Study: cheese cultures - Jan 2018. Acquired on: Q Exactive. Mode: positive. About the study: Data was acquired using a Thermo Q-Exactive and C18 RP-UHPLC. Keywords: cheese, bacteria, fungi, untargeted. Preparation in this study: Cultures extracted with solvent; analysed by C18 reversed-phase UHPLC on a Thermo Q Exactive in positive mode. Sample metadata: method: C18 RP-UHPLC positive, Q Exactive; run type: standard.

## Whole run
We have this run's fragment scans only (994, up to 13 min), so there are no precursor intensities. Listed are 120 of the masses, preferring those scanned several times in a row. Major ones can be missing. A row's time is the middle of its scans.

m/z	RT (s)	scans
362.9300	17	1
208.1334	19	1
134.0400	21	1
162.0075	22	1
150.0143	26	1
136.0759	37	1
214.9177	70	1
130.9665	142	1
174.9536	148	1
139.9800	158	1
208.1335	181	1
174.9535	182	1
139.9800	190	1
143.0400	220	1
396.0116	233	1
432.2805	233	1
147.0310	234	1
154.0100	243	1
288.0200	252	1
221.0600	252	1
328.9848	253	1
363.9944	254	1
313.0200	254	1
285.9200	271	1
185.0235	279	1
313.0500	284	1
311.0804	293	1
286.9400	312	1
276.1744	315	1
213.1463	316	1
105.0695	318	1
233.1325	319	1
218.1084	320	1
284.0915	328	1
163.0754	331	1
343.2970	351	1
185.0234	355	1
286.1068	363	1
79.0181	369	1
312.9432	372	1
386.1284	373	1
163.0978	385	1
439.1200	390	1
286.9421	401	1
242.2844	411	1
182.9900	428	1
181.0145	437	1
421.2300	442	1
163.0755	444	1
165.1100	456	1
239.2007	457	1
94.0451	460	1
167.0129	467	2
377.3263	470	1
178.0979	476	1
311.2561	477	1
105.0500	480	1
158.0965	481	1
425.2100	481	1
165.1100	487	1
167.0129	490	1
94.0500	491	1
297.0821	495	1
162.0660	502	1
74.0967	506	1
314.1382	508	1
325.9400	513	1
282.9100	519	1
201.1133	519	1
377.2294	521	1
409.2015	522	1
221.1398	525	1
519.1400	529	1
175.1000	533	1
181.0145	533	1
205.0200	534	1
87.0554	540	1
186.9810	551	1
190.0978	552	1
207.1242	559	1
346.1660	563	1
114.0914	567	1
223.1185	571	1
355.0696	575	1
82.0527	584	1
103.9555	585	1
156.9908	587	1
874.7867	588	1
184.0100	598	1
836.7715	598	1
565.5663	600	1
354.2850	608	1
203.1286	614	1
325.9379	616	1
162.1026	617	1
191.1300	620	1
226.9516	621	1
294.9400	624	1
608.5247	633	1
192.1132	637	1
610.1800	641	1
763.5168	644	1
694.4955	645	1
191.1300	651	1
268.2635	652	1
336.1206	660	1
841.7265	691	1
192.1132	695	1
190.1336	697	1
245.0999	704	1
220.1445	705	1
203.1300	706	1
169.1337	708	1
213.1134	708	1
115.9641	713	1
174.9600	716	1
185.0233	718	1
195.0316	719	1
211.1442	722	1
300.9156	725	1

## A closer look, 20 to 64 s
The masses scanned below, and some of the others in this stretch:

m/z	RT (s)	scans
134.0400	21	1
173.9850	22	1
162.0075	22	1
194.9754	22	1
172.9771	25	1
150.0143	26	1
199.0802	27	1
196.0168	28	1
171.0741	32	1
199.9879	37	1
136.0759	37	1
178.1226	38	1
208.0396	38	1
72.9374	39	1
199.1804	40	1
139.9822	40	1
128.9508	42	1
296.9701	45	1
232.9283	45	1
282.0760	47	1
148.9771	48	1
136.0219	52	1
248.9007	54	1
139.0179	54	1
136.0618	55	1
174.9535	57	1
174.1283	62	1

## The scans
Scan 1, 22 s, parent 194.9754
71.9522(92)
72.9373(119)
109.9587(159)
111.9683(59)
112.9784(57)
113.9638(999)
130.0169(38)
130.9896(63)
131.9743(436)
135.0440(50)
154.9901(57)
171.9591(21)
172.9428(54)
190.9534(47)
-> Reads as inorganic or metal-containing ion.

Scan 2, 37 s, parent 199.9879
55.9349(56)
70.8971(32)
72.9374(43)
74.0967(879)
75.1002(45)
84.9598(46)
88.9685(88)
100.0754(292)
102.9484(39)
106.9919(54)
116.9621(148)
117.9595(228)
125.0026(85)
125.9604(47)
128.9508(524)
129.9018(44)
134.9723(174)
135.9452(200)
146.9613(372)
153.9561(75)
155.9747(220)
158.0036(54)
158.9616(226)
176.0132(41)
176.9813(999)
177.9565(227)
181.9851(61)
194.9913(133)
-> Reads as inorganic or metal-containing ion.

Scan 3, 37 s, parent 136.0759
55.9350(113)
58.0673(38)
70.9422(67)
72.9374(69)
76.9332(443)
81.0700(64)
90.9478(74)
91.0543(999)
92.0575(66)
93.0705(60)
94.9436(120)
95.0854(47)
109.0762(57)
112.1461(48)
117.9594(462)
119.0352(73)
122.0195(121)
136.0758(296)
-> Composition C8H10NO+; not identified further. This scan alone may not settle the call.

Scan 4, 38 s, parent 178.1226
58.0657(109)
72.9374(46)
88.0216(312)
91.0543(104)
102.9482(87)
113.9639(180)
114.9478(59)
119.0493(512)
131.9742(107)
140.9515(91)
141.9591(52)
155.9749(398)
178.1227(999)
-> Composition C11H16NO+; not identified further.

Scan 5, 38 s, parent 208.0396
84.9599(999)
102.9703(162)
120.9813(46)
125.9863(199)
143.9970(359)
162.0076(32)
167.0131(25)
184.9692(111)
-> Probably not a sample metabolite as such: calcium adduct ion, CaC7H10N3O2+.

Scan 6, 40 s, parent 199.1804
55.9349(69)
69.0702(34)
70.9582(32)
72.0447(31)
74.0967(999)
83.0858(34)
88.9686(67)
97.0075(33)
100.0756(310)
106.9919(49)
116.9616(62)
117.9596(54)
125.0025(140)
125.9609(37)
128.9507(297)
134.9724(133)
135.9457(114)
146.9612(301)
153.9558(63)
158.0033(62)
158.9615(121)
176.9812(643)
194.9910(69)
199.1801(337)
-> Ion C11H23N2O+, likely [M+H]+ of C11H22N2O; structure open. Some main peaks are unassigned, so the spectrum may be mixed.

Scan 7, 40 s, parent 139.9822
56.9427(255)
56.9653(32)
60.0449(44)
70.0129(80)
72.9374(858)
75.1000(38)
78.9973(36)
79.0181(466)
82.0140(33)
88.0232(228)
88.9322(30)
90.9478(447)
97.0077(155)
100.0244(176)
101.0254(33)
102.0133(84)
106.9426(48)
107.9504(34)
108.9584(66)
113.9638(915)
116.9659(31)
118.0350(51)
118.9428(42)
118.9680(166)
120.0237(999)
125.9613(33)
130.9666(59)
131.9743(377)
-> Reads as inorganic or metal-containing ion.

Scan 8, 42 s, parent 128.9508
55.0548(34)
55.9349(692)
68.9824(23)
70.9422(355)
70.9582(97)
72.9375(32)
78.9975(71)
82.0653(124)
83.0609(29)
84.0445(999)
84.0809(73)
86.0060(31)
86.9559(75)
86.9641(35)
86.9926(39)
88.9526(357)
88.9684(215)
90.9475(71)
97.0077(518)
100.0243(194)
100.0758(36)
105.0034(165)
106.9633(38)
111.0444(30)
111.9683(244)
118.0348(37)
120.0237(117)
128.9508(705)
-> Reads as inorganic or metal-containing ion.

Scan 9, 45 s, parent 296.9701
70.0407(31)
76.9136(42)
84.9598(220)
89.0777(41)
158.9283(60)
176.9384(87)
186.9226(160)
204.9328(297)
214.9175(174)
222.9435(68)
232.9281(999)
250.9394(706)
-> Reads as inorganic or metal-containing ion.

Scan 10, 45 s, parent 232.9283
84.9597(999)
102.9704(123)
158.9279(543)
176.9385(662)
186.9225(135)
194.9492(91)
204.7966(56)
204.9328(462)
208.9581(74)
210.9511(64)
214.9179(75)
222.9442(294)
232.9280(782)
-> Reads as inorganic or metal-containing ion.

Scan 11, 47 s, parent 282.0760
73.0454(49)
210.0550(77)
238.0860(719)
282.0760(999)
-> Ion formula probably C16H12NO4+.
Annotated peaks:
210.0550 C13H8NO2+ (C3H4O2 lost)
238.0860 C15H12NO2+ (CO2 lost)
282.0760 C16H12NO4+ (precursor)

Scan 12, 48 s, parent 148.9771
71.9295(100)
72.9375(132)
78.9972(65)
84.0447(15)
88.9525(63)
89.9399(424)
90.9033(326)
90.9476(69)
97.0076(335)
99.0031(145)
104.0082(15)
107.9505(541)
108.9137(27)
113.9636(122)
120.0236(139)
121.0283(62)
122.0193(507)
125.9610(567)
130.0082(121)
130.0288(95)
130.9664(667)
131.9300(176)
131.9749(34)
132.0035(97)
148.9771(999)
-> Reads as inorganic or metal-containing ion.

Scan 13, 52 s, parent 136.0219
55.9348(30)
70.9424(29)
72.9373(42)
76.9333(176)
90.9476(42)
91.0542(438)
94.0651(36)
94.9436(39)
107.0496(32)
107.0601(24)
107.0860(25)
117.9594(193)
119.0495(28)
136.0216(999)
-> Reads as inorganic or metal-containing ion.

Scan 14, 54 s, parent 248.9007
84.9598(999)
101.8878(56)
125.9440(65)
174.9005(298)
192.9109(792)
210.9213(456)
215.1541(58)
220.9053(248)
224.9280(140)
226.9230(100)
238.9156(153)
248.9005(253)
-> Reads as inorganic or metal-containing ion.

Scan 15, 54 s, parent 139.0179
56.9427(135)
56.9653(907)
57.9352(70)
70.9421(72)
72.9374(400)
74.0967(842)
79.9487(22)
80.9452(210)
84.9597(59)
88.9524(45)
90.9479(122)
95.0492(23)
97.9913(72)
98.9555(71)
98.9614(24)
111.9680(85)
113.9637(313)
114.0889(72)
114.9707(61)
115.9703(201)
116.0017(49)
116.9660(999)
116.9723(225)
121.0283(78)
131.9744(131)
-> Reads as inorganic or metal-containing ion.

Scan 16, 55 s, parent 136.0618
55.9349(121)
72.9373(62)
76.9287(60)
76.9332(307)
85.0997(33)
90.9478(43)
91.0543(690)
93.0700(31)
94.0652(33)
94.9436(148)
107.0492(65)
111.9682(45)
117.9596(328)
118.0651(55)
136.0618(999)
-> Ion formula probably C5H6N5+.

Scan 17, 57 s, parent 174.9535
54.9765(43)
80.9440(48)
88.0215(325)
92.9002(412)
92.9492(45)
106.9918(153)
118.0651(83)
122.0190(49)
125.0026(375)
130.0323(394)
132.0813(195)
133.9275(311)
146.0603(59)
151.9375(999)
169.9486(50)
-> Reads as inorganic or metal-containing ion.

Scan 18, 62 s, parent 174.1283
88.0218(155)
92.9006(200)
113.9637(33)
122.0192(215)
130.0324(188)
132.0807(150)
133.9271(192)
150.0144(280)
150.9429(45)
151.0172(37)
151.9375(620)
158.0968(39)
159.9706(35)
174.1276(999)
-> Mass differences fit C3H6 to 132.0807. By mass alone: 158.0968 C11H12N+, 132.0807 C9H10N+.

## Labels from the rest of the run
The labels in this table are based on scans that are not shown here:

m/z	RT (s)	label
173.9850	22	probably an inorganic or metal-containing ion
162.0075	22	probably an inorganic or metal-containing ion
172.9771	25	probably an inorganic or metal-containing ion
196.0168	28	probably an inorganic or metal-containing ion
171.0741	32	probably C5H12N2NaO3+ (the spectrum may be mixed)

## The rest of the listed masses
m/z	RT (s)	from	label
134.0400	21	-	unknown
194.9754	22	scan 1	probably an inorganic or metal-containing ion
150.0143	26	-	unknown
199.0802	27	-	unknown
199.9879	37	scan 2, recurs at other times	probably an inorganic or metal-containing ion (perhaps background, or a peak's tail)
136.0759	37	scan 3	probably C8H10NO+
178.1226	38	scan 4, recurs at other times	probably C11H16NO+ (perhaps background, or a peak's tail)
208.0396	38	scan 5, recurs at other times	probably a calcium adduct ion (perhaps background, or a peak's tail)
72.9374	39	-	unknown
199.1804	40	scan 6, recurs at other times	probably C11H22N2O [M+H]+ (the spectrum may be mixed) (perhaps background, or a peak's tail)
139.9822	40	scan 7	probably an inorganic or metal-containing ion
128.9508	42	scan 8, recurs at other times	probably an inorganic or metal-containing ion (perhaps background, or a peak's tail)
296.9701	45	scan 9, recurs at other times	probably an inorganic or metal-containing ion (perhaps background, or a peak's tail)
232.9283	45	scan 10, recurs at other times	probably an inorganic or metal-containing ion (perhaps background, or a peak's tail)
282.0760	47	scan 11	tentatively C16H12NO4+
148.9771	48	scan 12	probably an inorganic or metal-containing ion
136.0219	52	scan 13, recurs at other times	probably an inorganic or metal-containing ion (perhaps background, or a peak's tail)
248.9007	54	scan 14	probably an inorganic or metal-containing ion
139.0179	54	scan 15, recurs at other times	probably an inorganic or metal-containing ion (perhaps background, or a peak's tail)
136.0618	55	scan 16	tentatively C5H6N5+
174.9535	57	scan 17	probably an inorganic or metal-containing ion
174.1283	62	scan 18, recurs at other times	unknown (perhaps background, or a peak's tail)